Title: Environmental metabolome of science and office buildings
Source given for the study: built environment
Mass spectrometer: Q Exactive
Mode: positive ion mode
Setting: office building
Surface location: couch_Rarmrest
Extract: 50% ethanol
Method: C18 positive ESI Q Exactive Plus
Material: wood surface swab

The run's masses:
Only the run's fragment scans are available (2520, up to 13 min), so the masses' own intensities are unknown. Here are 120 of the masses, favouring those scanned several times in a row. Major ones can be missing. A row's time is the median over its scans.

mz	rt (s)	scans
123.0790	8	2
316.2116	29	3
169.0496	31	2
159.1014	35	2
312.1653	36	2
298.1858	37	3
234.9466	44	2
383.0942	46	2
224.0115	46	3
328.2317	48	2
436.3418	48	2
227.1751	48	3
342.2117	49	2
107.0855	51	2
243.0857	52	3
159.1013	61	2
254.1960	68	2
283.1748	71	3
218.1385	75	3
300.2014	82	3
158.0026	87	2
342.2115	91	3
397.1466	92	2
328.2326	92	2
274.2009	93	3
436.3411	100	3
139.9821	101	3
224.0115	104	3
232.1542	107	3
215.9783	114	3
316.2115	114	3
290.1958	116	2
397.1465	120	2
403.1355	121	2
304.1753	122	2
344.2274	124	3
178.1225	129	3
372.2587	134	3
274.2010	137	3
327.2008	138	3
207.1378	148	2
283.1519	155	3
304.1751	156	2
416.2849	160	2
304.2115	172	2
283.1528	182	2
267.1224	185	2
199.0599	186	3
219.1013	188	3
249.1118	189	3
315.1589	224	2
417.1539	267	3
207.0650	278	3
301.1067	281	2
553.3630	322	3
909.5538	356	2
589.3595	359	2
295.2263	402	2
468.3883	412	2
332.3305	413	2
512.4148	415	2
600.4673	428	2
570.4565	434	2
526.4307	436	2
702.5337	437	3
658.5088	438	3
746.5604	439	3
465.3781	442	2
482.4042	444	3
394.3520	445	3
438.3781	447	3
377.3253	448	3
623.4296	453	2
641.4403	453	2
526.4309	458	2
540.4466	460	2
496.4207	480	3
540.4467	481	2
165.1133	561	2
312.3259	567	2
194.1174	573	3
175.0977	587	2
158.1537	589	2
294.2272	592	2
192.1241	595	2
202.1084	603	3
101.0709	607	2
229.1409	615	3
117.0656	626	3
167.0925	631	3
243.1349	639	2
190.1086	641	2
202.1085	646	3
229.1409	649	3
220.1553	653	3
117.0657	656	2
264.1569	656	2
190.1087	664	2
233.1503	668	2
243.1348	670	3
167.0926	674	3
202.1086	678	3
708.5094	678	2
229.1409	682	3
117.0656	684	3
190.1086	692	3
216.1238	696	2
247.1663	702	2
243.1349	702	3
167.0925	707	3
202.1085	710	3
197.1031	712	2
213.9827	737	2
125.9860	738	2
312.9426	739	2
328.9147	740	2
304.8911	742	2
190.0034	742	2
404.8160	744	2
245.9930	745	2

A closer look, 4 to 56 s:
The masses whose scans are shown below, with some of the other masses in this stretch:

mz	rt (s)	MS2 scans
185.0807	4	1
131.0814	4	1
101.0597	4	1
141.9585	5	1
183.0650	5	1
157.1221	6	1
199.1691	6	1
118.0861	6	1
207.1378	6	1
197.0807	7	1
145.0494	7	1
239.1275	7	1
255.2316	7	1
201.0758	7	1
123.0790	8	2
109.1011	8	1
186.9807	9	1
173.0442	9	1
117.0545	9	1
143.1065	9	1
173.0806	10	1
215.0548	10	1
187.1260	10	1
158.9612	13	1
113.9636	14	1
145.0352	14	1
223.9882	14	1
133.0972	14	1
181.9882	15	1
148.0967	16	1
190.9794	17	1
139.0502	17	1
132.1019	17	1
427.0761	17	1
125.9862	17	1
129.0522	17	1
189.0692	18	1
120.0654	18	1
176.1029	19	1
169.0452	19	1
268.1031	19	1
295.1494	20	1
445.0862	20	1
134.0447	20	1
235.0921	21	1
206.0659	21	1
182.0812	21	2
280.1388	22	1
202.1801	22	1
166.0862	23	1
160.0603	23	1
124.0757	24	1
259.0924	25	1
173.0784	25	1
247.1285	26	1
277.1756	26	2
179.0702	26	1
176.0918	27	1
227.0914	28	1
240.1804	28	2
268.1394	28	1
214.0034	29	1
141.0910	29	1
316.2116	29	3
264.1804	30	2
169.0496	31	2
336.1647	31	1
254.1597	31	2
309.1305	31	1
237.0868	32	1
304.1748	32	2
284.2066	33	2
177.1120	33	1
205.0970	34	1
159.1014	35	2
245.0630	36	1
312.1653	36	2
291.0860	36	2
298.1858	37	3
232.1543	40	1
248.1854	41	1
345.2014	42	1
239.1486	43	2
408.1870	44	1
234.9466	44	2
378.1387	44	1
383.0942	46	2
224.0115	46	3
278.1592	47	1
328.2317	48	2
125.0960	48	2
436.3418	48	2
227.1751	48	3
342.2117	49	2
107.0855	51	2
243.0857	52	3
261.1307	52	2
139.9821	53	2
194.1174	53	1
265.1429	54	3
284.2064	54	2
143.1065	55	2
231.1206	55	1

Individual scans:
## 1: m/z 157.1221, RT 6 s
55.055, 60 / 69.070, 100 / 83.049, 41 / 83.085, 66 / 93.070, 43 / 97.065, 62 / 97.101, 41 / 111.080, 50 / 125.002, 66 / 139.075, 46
Ion C9H17O2+, likely [M+H]+ of C9H16O2; structure open.
Fragment ions:
- 55.055: C4H7+
- 69.070: C5H9+ (C4H8O2 lost)
- 83.049: C5H7O+ (C4H10O lost)
- 83.085: C6H11+ (C3H6O2 lost)
- 93.070: C7H9+
- 97.065: C6H9O+ (C3H8O lost)
- 97.101: C7H13+ (C2H4O2 lost)
- 111.080: C7H11O+ (C2H6O lost)

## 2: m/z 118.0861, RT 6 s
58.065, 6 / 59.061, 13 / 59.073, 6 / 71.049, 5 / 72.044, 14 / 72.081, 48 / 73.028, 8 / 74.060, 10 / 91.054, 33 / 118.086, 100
Ion formula C5H12NO2+; adduct and structure open.
Fragment ions:
- 58.065: C3H8N+ (C2H4O2 lost)
- 71.049: C4H7O+ (CH5NO lost)
- 72.044: C3H6NO+ (C2H6O lost)
- 72.081: C4H10N+ (CH2O2 lost)
- 73.028: C3H5O2+ (C2H7N lost)
- 74.060: C3H8NO+ (C2H4O lost)
- 118.086: precursor

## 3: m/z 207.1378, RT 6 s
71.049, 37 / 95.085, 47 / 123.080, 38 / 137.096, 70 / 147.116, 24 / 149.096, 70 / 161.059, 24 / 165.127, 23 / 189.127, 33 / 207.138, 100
Ion formula C13H19O2+; adduct and structure open.
Possible structures for C13H18O2 [M+H]+ (probability):
- 0.11 4-Oxo-b-ionone, CC(=O)C=CC1=C(C)C(=O)CCC1(C)C
- 0.03 3,5,5-trimethyl-4-(3-oxobutylidene)cyclohex-2-en-1-one, CC(=O)CC=C1C(C)=CC(=O)CC1(C)C
- 0.86 none of these
Fragment ions:
- 71.049: C4H7O+
- 95.085: C7H11+
- 123.080: C8H11O+ (C5H8O lost)
- 137.096: C9H13O+ (C4H6O lost)
- 147.116: C11H15+ (C2H4O2 lost)
- 149.096: C10H13O+ (C3H6O lost)
- 165.127: C11H17O+ (C2H2O lost)
- 189.127: C13H17O+ (H2O lost)
- 207.138: precursor

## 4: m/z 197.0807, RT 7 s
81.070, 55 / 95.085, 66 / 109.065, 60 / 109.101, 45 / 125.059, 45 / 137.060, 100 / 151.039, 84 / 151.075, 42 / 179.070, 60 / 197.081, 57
Ion C10H13O4+, likely [M+H]+ of C10H12O4; structure open.
Fragment ions:
- 81.070: C6H9+
- 95.085: C7H11+
- 109.065: C7H9O+ (C3H4O3 lost)
- 109.101: C8H13+ (C2O4 lost)
- 125.059: C7H9O2+ (C3H4O2 lost)
- 137.060: C8H9O2+ (C2H4O2 lost)
- 151.039: C8H7O3+ (C2H6O lost)
- 151.075: C9H11O2+ (CH2O2 lost)
- 179.070: C10H11O3+ (H2O lost)
- 197.081: precursor

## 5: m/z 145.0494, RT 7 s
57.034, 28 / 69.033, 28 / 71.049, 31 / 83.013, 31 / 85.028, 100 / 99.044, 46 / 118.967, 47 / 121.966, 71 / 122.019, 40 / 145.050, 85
Ion formula C6H9O4+; adduct and structure open.
Fragment ions:
- 57.034: C3H5O+ (C3H4O3 lost)
- 69.033: C4H5O+ (C2H4O3 lost)
- 71.049: C4H7O+ (C2H2O3 lost)
- 83.013: C4H3O2+ (C2H6O2 lost)
- 85.028: C4H5O2+ (C2H4O2 lost)
- 99.044: C5H7O2+ (CH2O2 lost)
- 145.050: precursor

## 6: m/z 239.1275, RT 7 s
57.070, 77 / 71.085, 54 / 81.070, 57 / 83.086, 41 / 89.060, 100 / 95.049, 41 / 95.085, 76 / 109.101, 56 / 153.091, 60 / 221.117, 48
Ion C13H19O4+, likely [M+H]+ of C13H18O4; structure open.
Fragment ions:
- 57.070: C4H9+
- 71.085: C5H11+
- 81.070: C6H9+
- 83.086: C6H11+
- 89.060: C4H9O2+
- 95.049: C6H7O+
- 95.085: C7H11+
- 109.101: C8H13+
- 153.091: C9H13O2+ (C4H6O2 lost)
- 221.117: C13H17O3+ (H2O lost)

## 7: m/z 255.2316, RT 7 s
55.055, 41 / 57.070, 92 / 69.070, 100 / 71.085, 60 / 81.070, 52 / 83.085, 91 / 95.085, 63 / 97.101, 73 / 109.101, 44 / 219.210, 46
Ion formula C16H31O2+; adduct and structure open.
Fragment ions:
- 55.055: C4H7+
- 57.070: C4H9+
- 69.070: C5H9+
- 71.085: C5H11+
- 81.070: C6H9+
- 83.085: C6H11+
- 95.085: C7H11+
- 97.101: C7H13+
- 109.101: C8H13+
- 219.210: C16H27+ (2 H2O lost)

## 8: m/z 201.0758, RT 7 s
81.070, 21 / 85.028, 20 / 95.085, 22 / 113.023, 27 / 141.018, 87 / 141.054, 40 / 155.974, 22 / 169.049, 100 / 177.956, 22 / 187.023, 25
Ion formula C9H13O5+; adduct and structure open.
Fragment ions:
- 81.070: C6H9+
- 85.028: C4H5O2+
- 95.085: C7H11+
- 113.023: C5H5O3+ (C4H8O2 lost)
- 141.018: C6H5O4+ (C3H8O lost)
- 141.054: C7H9O3+ (C2H4O2 lost)
- 169.049: C8H9O4+ (CH4O lost)

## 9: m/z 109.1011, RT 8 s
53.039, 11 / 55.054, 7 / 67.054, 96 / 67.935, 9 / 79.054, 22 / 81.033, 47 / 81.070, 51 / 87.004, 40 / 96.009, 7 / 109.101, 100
Ion formula C8H13+; adduct and structure open.
Fragment ions:
- 53.039: C4H5+ (C4H8 lost)
- 55.054: C4H7+ (C4H6 lost)
- 67.054: C5H7+ (C3H6 lost)
- 79.054: C6H7+ (C2H6 lost)
- 81.070: C6H9+ (C2H4 lost)
- 109.101: precursor

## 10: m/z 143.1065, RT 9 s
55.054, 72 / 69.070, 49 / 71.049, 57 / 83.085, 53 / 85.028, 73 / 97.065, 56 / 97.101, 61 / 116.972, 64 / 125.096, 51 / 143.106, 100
Ion formula C8H15O2+; adduct and structure open.
Fragment ions:
- 55.054: C4H7+ (C4H8O2 lost)
- 69.070: C5H9+ (C3H6O2 lost)
- 71.049: C4H7O+ (C4H8O lost)
- 83.085: C6H11+ (C2H4O2 lost)
- 85.028: C4H5O2+ (C4H10 lost)
- 97.065: C6H9O+ (C2H6O lost)
- 97.101: C7H13+ (CH2O2 lost)
- 125.096: C8H13O+ (H2O lost)
- 143.106: precursor

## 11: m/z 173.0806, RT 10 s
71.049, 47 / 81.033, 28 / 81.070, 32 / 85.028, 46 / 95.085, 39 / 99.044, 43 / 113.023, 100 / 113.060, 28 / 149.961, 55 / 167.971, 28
Ion C8H13O4+, likely [M+H]+ of C8H12O4; structure open.
Fragment ions:
- 71.049: C4H7O+
- 81.033: C5H5O+ (C3H8O3 lost)
- 81.070: C6H9+ (C2H4O4 lost)
- 85.028: C4H5O2+ (C4H8O2 lost)
- 95.085: C7H11+ (CH2O4 lost)
- 99.044: C5H7O2+ (C3H6O2 lost)
- 113.023: C5H5O3+ (C3H8O lost)
- 113.060: C6H9O2+ (C2H4O2 lost)

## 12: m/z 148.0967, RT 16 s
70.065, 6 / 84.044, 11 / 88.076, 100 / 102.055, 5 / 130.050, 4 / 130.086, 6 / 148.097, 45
Ion formula C6H14NO3+; adduct and structure open. Likely class: Carboxylic acids and derivatives.
Fragment ions:
- 70.065: C4H8N+ (C2H6O3 lost)
- 84.044: C4H6NO+
- 88.076: C4H10NO+ (C2H4O2 lost)
- 102.055: C4H8NO2+ (C2H6O lost)
- 130.086: C6H12NO2+ (H2O lost)
- 148.097: precursor

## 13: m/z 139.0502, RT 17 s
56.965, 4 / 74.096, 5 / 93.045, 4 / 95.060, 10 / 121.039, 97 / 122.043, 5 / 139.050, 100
[M+H]+ of Urocanic acid (C6H6N2O2); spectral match. O=C(O)C=Cc1c[nH]cn1. (Azoles).
Fragment ions:
- 93.045: C5H5N2+ (CH2O2 lost)
- 95.060: C5H7N2+ (CO2 lost)
- 121.039: C6H5N2O+ (H2O lost)
- 139.050: precursor

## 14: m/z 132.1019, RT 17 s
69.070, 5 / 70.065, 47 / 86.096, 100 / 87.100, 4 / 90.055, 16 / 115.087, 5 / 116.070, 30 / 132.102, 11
Ion formula C6H14NO2+; adduct and structure open. Likely class: Carboxylic acids and derivatives.
Fragment ions:
- 69.070: C5H9+ (CH5NO2 lost)
- 70.065: C4H8N+ (C2H6O2 lost)
- 86.096: C5H12N+ (CH2O2 lost)
- 90.055: C3H8NO2+ (C3H6 lost)
- 116.070: C5H10NO2+ (CH4 lost)
- 132.102: precursor

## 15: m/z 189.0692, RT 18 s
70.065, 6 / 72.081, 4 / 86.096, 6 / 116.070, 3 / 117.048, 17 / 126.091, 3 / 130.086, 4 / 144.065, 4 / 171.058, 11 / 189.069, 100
Ion C7H13N2O2S+, likely [M+H]+ of C7H12N2O2S; structure open.
Fragment ions:
- 70.065: C4H8N+
- 72.081: C4H10N+
- 86.096: C5H12N+
- 116.070: C5H10NO2+ (C2H3NS lost)
- 117.048: C4H9N2S+ (C3H4O2 lost)
- 126.091: C7H12NO+ (HNOS lost)
- 130.086: C6H12NO2+ (CHNS lost)
- 171.058: C7H11N2OS+ (H2O lost)
- 189.069: precursor

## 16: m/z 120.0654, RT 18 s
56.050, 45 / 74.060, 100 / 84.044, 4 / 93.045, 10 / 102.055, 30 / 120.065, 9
Ion C4H10NO3+, likely [M+H]+ of C4H9NO3; structure open. Likely class: Carboxylic acids and derivatives.
Possible structures for C4H9NO3 [M+H]+ (probability):
- 0.16 threonine, CC(O)C(N)C(=O)O
- 0.84 none of these
Fragment ions:
- 56.050: C3H6N+ (CH2O2 + H2O lost)
- 74.060: C3H8NO+ (CH2O2 lost)
- 84.044: C4H6NO+ (2 H2O lost)
- 102.055: C4H8NO2+ (H2O lost)
- 120.065: precursor

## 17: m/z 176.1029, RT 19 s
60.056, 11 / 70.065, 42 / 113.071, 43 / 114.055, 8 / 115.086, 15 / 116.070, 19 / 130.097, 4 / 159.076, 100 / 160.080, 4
Putatively Citrulline (C6H13N3O3, [M+H]+): NC(=O)NCCCC(N)C(=O)O. Compound class: Organic acids and derivatives > Carboxylic acids and derivatives.
Fragment ions:
- 70.065: C4H8N+
- 113.071: C5H9N2O+ (CH5NO2 lost)
- 114.055: C5H8NO2+ (CH6N2O lost)
- 115.086: C5H11N2O+ (CH3NO2 lost)
- 116.070: C5H10NO2+ from *CCCC(N)C(=O)O
- 130.097: C5H12N3O+ (CH2O2 lost)
- 159.076: C6H11N2O3+ (NH3 lost)

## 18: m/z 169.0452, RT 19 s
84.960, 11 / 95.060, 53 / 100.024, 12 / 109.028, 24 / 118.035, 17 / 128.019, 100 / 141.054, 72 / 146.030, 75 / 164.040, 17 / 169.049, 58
Unassigned.

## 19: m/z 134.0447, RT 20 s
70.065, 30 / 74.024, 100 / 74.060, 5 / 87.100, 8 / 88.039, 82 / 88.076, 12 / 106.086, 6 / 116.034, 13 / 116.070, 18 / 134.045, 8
[M+H]+ of C4H7NO4: Aspartic acid, NC(CC(=O)O)C(=O)O. Likely class: Carboxylic acids and derivatives.
Possible structures for C4H7NO4 [M+H]+ (probability):
- 0.96 Aspartic acid, NC(CC(=O)O)C(=O)O
- 0.04 none of these
Fragment ions:
- 74.024: C2H4NO2+ (C2H4O2 lost)
- 88.039: C3H6NO2+ (CH2O2 lost)
- 116.034: C4H6NO3+ (H2O lost)
- 134.045: precursor

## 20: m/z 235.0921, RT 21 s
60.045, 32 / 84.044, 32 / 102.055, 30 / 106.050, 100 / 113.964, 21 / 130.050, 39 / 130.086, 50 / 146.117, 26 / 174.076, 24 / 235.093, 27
Ion C8H15N2O6+, likely [M+H]+ of C8H14N2O6; structure open.
Possible structures for C8H14N2O6 [M+H]+ (probability):
- 0.31 NC(CCC(=O)NC(CO)C(=O)O)C(=O)O
- 0.04 H-glu-ser-oh, NC(CCC(=O)O)C(=O)NC(CO)C(=O)O
- 0.04 NC(CCC(=O)OC(=O)C(N)CO)C(=O)O
- 0.04 NC(CCC(=O)OCC(N)C(=O)O)C(=O)O
- 0.57 none of these
Fragment ions:
- 60.045: C2H6NO+
- 84.044: C4H6NO+
- 102.055: C4H8NO2+
- 106.050: C3H8NO3+
- 130.050: C5H8NO3+
- 130.086: C6H12NO2+
- 174.076: C7H12NO4+ (CH3NO2 lost)
- 235.093: precursor

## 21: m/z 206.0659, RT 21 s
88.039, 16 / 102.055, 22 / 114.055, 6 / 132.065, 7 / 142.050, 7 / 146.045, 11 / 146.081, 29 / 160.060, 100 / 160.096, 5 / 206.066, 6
Ion C7H12NO6+, likely [M+H]+ of C7H11NO6; structure open. Likely class: Carboxylic acids and derivatives.
Possible structures for C7H11NO6 [M+H]+ (probability):
- 0.21 2-[bis(carboxymethyl)amino]propanoic acid, CC(C(=O)O)N(CC(=O)O)CC(=O)O
- 0.10 N-(2-Carboxyethyl)iminodiacetic acid, O=C(O)CCN(CC(=O)O)CC(=O)O
- 0.69 none of these
Fragment ions:
- 88.039: C3H6NO2+
- 102.055: C4H8NO2+
- 114.055: C5H8NO2+ (C2H4O4 lost)
- 132.065: C5H10NO3+ (C2H2O3 lost)
- 142.050: C6H8NO3+ (CH2O2 + H2O lost)
- 146.045: C5H8NO4+ (C2H4O2 lost)
- 160.060: C6H10NO4+ (CH2O2 lost)
- 206.066: precursor

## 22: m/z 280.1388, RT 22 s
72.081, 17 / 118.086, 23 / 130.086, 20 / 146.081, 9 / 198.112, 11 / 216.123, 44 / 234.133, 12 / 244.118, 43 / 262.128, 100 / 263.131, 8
Ion C11H22NO7+, likely [M+H]+ of C11H21NO7; structure open. Likely class: Carboxylic acids and derivatives.
Possible structures for C11H21NO7 [M+H]+ (probability):
- 0.16 N-(1-Deoxy-1-fructosyl)valine, CC(C)C(NCC1(O)OC(CO)C(O)C1O)C(=O)O
- 0.08 CC(C)C(NCC(=O)C(O)C(O)C(O)CO)C(=O)O
- 0.07 N-(1-deoxy-fructopyranos-1-yl)-valine betaine, CC(C)C(NCC1(O)OCC(O)C(O)C1O)C(=O)O
- 0.69 none of these
Fragment ions:
- 72.081: C4H10N+
- 118.086: C5H12NO2+
- 130.086: C6H12NO2+
- 146.081: C6H12NO3+
- 198.112: C10H16NO3+
- 216.123: C10H18NO4+ (CH2O2 + H2O lost)
- 234.133: C10H20NO5+ (CH2O2 lost)
- 244.118: C11H18NO5+ (2 H2O lost)
- 262.128: C11H20NO6+ (H2O lost)

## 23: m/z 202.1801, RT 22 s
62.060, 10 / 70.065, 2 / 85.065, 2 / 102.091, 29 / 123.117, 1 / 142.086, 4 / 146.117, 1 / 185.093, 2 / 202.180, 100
Level 3: C11H23NO2 | [M+H]+ | 4-Hydroxy-1-(2-hydroxyethyl)-2,2,6,6-tetramethylpiperidine or isomer | CC1(C)CC(O)CC(C)(C)N1CCO.
Fragment ions:
- 62.060: C2H8NO+
- 85.065: C5H9O+
- 102.091: C5H12NO+
- 123.117: C9H15+
- 146.117: C7H16NO2+ (C4H8 lost)
- 202.180: precursor

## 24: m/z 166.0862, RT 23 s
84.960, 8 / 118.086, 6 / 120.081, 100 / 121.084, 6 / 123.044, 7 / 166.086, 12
[M+H]+ of C9H11NO2. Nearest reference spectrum Phenylalanine, NC(Cc1ccccc1)C(=O)O; the fit is partial, so an isomer is as likely. Class: Organic acids and derivatives > Carboxylic acids and derivatives.
Fragment ions:
- 120.081: C8H10N+ (CH2O2 lost)
- 166.086: precursor

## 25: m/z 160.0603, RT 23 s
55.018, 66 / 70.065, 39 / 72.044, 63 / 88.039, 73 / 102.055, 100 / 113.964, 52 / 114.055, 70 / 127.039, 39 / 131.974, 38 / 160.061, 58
Ion formula C6H10NO4+; adduct and structure open.
Fragment ions:
- 55.018: C3H3O+
- 70.065: C4H8N+ (C2H2O4 lost)
- 72.044: C3H6NO+ (C3H4O3 lost)
- 88.039: C3H6NO2+ (C3H4O2 lost)
- 102.055: C4H8NO2+ (C2H2O2 lost)
- 114.055: C5H8NO2+ (CH2O2 lost)
- 160.061: precursor

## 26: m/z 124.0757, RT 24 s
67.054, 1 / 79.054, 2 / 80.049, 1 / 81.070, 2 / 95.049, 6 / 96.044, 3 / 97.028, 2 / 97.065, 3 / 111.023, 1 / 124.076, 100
Ion formula C7H10NO+; adduct and structure open.
Fragment ions:
- 67.054: C5H7+ (C2H3NO lost)
- 79.054: C6H7+ (CH3NO lost)
- 80.049: C5H6N+ (C2H4O lost)
- 81.070: C6H9+ (HNCO lost)
- 95.049: C6H7O+ (CH3N lost)
- 96.044: C5H6NO+ (C2H4 lost)
- 97.065: C6H9O+ (HCN lost)
- 124.076: precursor

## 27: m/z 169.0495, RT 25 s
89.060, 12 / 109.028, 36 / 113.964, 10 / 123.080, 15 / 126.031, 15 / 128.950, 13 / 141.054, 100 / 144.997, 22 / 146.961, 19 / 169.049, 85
Ion C8H9O4+, likely [M+H]+ of C8H8O4; structure open.
Possible structures for C8H8O4 [M+H]+ (probability):
- 0.09 2,6-Dimethoxyquinone, COC1=CC(=O)C=C(OC)C1=O
- 0.05 2,5-dihydroxy-4-methoxybenzaldehyde, COc1cc(O)c(C=O)cc1O
- 0.86 none of these
Fragment ions:
- 109.028: C6H5O2+ (C2H4O2 lost)
- 126.031: C6H6O3+•
- 141.054: C7H9O3+ (CO lost)
- 169.049: precursor

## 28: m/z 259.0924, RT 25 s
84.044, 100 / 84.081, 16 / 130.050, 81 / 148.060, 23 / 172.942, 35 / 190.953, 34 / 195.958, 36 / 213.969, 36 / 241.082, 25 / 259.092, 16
Ion formula C10H15N2O6+; adduct and structure open. Likely class: Carboxylic acids and derivatives.
Fragment ions:
- 84.044: C4H6NO+
- 84.081: C5H10N+
- 130.050: C5H8NO3+
- 148.060: C5H10NO4+
- 241.082: C10H13N2O5+ (H2O lost)
- 259.092: precursor

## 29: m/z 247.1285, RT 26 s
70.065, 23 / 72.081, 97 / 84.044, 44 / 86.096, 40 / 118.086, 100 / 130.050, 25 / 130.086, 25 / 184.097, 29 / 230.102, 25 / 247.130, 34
Ion C10H19N2O5+, likely [M+H]+ of C10H18N2O5; structure open. Likely class: Carboxylic acids and derivatives.
Possible structures for C10H18N2O5 [M+H]+ (probability):
- 0.25 gamma-glutamylvaline, CC(C)C(NC(=O)CCC(N)C(=O)O)C(=O)O
- 0.07 H-glu-val-oh, CC(C)C(NC(=O)C(N)CCC(=O)O)C(=O)O
- 0.05 Asp-Ile, CCC(C)C(NC(=O)C(N)CC(=O)O)C(=O)O
- 0.04 2-amino-5-[[(1S)-1-carboxybutyl]amino]-5-oxopentanoic acid, CCCC(NC(=O)CCC(N)C(=O)O)C(=O)O
- 0.59 none of these
Fragment ions:
- 70.065: C4H8N+
- 72.081: C4H10N+
- 84.044: C4H6NO+
- 86.096: C5H12N+
- 118.086: C5H12NO2+
- 130.050: C5H8NO3+
- 130.086: C6H12NO2+
- 184.097: C9H14NO3+ (CH5NO2 lost)
- 230.102: C10H16NO5+ (NH3 lost)
- 247.130: precursor

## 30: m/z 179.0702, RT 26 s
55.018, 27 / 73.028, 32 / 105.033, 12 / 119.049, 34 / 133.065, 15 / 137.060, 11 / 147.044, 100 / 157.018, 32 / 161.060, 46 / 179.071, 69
Tentative: Coniferyl aldehyde (C10H10O3, [M+H]+), COc1cc(C=CC=O)ccc1O, or a close isomer. (Benzenoids > Phenols).
Fragment ions:
- 55.018: C3H3O+
- 119.049: C8H7O+ (C2H4O2 lost)
- 133.065: C9H9O+ (CH2O2 lost)
- 137.060: C8H9O2+ (C2H2O lost)
- 147.044: C9H7O2+ (CH4O lost)
- 161.060: C10H9O2+ (H2O lost)
- 179.071: precursor

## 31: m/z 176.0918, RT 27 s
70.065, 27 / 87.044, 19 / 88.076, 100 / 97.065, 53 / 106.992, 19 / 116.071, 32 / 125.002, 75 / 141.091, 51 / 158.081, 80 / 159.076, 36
Ion formula C7H14NO4+; adduct and structure open. Likely class: Carboxylic acids and derivatives. Possibly formed in the source.
Fragment ions:
- 70.065: C4H8N+
- 87.044: C4H7O2+ (C3H7NO2 lost)
- 88.076: C4H10NO+ (C3H4O3 lost)
- 97.065: C6H9O+ (CH5NO3 lost)
- 116.071: C5H10NO2+ (C2H4O2 lost)
- 158.081: C7H12NO3+ (H2O lost)

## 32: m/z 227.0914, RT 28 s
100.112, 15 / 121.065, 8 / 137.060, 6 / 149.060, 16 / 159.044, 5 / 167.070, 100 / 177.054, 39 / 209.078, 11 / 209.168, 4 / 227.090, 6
Ion C11H15O5+, likely [M+H]+ of C11H14O5; structure open.
Fragment ions:
- 121.065: C8H9O+
- 137.060: C8H9O2+ (C3H6O3 lost)
- 149.060: C9H9O2+ (C2H6O3 lost)
- 159.044: C10H7O2+
- 167.070: C9H11O3+ (C2H4O2 lost)
- 177.054: C10H9O3+
- 227.090: precursor

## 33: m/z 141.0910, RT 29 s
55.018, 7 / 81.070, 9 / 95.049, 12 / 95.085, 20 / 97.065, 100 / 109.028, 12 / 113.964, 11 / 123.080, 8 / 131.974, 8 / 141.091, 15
Ion formula C8H13O2+; adduct and structure open.
Fragment ions:
- 55.018: C3H3O+ (C5H10O lost)
- 81.070: C6H9+ (C2H4O2 lost)
- 95.049: C6H7O+ (C2H6O lost)
- 95.085: C7H11+ (CH2O2 lost)
- 97.065: C6H9O+ (C2H4O lost)
- 123.080: C8H11O+ (H2O lost)
- 141.091: precursor

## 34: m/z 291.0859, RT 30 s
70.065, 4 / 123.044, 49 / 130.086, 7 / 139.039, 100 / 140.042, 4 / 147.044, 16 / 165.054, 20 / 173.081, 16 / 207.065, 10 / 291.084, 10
[M+H]+ of epicatechin (C15H14O6); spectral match. Oc1cc(C2Oc3cc(O)cc(O)c3CC2O)ccc1O The isomer 3`,4,4`,5,7-Pentahydroxyflavan (Oc1cc(O)c2c(c1)OC(c1ccc(O)c(O)c1)CC2O) fits about as well. Belongs to Phenylpropanoids and polyketides > Flavonoids.
Fragment ions:
- 123.044: C7H7O2+
- 139.039: C7H7O3+
- 147.044: C9H7O2+
- 165.054: C9H9O3+
- 207.065: C11H11O4+ (C4H4O2 lost)
- 291.084: precursor

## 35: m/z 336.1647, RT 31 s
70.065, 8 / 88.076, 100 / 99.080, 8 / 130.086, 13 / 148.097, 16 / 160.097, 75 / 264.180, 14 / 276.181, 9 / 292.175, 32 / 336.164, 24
Tentative composition C14H26NO8+.
Fragment ions:
- 70.065: C4H8N+
- 88.076: C4H10NO+
- 99.080: C6H11O+
- 130.086: C6H12NO2+
- 148.097: C6H14NO3+
- 160.097: C7H14NO3+
- 264.180: C12H26NO5+ (C2O3 lost)
- 292.175: C13H26NO6+ (CO2 lost)
- 336.164: precursor

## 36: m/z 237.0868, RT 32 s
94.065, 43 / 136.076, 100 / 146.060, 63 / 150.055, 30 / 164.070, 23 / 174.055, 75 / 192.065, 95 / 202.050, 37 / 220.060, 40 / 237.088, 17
Neutral formula C11H12N2O4 ([M+H]+); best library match Formylkynurenine, SMILES NC(CC(=O)c1ccccc1NC=O)C(=O)O. (Organooxygen compounds).
Fragment ions:
- 94.065: C6H8N+
- 136.076: C8H10NO+
- 146.060: C9H8NO+ (C2H5NO3 lost)
- 150.055: C8H8NO2+ from *C(=O)c1ccccc1NC=O
- 164.070: C9H10NO2+ from *CC(=O)c1ccccc1NC=O
- 174.055: C10H8NO2+ (CH5NO2 lost)
- 192.065: C10H10NO3+ (CH3NO lost)
- 202.050: C11H8NO3+ (H2O + NH3 lost)
- 220.060: C11H10NO4+ (NH3 lost)
- 237.088: precursor

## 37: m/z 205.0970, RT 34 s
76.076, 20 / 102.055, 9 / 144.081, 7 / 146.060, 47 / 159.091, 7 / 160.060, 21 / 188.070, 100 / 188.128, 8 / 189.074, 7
Ion C11H13N2O2+, likely [M+H]+ of C11H12N2O2; structure open.
Possible structures for C11H12N2O2 [M+H]+ (probability):
- 0.41 Tryptophan, NC(Cc1c[nH]c2ccccc12)C(=O)O
- 0.05 2-(1H-indol-3-ylmethylamino)acetic acid, O=C(O)CNCc1c[nH]c2ccccc12
- 0.54 none of these
Fragment ions:
- 102.055: C4H8NO2+
- 144.081: C10H10N+ (CH3NO2 lost)
- 146.060: C9H8NO+ (C2H5NO lost)
- 159.091: C10H11N2+ (CH2O2 lost)
- 188.070: C11H10NO2+ (NH3 lost)

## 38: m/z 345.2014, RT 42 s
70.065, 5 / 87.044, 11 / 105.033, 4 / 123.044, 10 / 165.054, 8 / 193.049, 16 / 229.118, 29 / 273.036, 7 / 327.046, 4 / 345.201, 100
Low-mass fragments fit 123.044 C7H7O2+, 87.044 C4H7O2+, 70.065 C4H8N+.

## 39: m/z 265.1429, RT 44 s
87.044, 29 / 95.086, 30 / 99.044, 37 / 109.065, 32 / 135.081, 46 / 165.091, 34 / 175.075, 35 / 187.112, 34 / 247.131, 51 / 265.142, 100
Ion C15H21O4+, likely [M+H]+ of C15H20O4; structure open.
Fragment ions:
- 87.044: C4H7O2+
- 95.086: C7H11+
- 99.044: C5H7O2+
- 109.065: C7H9O+
- 135.081: C9H11O+
- 165.091: C10H13O2+
- 175.075: C11H11O2+ (C4H10O2 lost)
- 187.112: C13H15O+ (C2H6O3 lost)
- 265.142: precursor

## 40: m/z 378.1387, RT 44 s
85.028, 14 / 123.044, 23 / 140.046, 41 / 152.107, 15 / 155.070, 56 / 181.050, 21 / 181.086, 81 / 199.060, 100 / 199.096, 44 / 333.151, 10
Ion formula C15H24NO10+; adduct and structure open. Likely class: Tannins.
Fragment ions:
- 85.028: C4H5O2+
- 123.044: C7H7O2+
- 140.046: C7H8O3+•
- 152.107: C9H14NO+
- 155.070: C8H11O3+
- 181.050: C9H9O4+
- 181.086: C10H13O3+
- 199.060: C9H11O5+
- 199.096: C10H15O4+

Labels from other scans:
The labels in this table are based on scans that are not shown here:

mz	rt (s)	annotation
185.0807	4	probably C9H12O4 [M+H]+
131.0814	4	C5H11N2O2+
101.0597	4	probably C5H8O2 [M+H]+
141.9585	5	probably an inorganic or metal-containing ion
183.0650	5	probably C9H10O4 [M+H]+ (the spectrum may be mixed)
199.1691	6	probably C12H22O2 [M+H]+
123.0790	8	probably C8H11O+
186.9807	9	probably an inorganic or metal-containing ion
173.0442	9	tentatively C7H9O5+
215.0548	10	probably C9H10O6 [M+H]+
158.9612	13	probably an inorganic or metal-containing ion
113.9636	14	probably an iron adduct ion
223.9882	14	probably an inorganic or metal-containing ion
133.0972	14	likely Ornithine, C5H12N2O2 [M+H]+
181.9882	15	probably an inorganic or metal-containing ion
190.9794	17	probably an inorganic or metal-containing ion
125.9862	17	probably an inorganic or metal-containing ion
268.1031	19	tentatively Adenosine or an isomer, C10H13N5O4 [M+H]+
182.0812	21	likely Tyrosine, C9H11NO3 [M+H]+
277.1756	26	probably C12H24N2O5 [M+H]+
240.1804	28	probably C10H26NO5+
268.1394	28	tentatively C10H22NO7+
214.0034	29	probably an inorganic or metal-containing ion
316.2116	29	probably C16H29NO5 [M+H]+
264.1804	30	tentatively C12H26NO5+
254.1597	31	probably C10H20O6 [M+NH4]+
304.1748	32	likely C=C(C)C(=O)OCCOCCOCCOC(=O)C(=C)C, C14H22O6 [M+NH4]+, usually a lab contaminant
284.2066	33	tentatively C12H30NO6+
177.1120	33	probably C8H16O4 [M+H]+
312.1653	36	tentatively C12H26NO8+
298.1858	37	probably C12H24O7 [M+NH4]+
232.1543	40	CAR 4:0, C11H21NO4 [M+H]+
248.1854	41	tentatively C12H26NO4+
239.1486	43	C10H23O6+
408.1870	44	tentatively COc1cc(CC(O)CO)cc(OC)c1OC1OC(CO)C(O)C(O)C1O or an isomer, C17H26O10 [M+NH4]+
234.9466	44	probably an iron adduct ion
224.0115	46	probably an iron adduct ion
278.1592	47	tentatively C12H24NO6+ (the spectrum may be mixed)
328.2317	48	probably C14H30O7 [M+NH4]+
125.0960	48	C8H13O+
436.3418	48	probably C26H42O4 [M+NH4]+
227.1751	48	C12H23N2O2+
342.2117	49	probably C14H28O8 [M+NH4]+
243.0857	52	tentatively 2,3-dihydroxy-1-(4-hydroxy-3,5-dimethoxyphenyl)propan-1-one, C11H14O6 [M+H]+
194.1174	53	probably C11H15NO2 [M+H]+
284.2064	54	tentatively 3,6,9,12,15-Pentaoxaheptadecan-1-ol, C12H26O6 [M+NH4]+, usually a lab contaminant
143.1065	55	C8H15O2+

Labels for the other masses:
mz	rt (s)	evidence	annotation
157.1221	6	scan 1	probably C9H16O2 [M+H]+
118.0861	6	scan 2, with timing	probably [M+NH4]+ of the molecule that gives 101.0597 (C5H8O2)
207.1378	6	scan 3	C13H19O2+
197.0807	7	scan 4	probably C10H12O4 [M+H]+
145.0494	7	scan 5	C6H9O4+
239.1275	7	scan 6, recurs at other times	probably C13H18O4 [M+H]+ (perhaps background, or a peak's tail)
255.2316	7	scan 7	C16H31O2+
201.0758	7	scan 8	C9H13O5+
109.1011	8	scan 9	C8H13+
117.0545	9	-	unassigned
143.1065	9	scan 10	C8H15O2+
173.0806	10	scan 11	probably C8H12O4 [M+H]+
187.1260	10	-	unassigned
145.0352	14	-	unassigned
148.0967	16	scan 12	C6H14NO3+
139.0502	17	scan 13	putatively Urocanic acid, C6H6N2O2 [M+H]+
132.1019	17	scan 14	C6H14NO2+
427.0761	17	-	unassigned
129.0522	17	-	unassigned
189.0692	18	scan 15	probably C7H12N2O2S [M+H]+
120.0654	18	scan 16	probably C4H9NO3 [M+H]+
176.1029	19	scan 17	putatively Citrulline, C6H13N3O3 [M+H]+
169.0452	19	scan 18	unassigned
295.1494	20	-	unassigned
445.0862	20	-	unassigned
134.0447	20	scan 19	Aspartic acid, C4H7NO4 [M+H]+
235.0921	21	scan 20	probably C8H14N2O6 [M+H]+
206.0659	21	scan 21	probably C7H11NO6 [M+H]+
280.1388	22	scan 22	probably C11H21NO7 [M+H]+
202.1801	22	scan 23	tentatively 4-Hydroxy-1-(2-hydroxyethyl)-2,2,6,6-tetramethylpiperidine or an isomer, C11H23NO2 [M+H]+, usually a lab contaminant
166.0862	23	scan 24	tentatively Phenylalanine or an isomer, C9H11NO2 [M+H]+
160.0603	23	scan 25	C6H10NO4+
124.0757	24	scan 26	C7H10NO+
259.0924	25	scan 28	C10H15N2O6+
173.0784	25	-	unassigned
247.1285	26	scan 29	probably C10H18N2O5 [M+H]+
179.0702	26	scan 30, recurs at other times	tentatively Coniferyl aldehyde or an isomer, C10H10O3 [M+H]+ (perhaps background, or a peak's tail)
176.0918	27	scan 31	C7H14NO4+
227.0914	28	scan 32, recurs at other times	probably C11H14O5 [M+H]+ (perhaps background, or a peak's tail)
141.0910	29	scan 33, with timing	probably [M+H-2H2O]+ of the molecule that gives 177.1120 (C8H16O4)
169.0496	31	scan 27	probably C8H8O4 [M+H]+
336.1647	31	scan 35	tentatively C14H26NO8+
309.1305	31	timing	probably [M+Na]+ of the molecule that gives 304.1748 (likely C=C(C)C(=O)OCCOCCOCCOC(=O)C(=C)C), usually a lab contaminant
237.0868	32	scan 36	putatively Formylkynurenine, C11H12N2O4 [M+H]+
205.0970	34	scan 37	probably C11H12N2O2 [M+H]+
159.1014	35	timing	probably [M+H-H2O]+ of the molecule that gives 177.1120 (C8H16O4)
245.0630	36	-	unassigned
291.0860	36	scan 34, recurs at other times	putatively epicatechin or an isomer, C15H14O6 [M+H]+ (perhaps background, or a peak's tail)
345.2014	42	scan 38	unassigned
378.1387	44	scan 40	C15H24NO10+
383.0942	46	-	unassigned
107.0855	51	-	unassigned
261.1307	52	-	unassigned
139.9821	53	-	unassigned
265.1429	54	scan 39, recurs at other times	probably C15H20O4 [M+H]+ (perhaps background, or a peak's tail)
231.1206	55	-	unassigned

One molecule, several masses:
- At 4 s, 2 masses probably come from one molecule, C5H8O2: 101.0597 [M+H]+ and 118.0861 [M+NH4]+.
- At 32 s, 2 masses probably come from one molecule, likely C=C(C)C(=O)OCCOCCOCCOC(=O)C(=C)C (C14H22O6), usually a lab contaminant: 304.1748 [M+NH4]+ and 309.1305 [M+Na]+.
- At 33 s, 3 masses probably come from one molecule, C8H16O4: 177.1120 [M+H]+, 159.1014 [M+H-H2O]+ and 141.0910 [M+H-2H2O]+.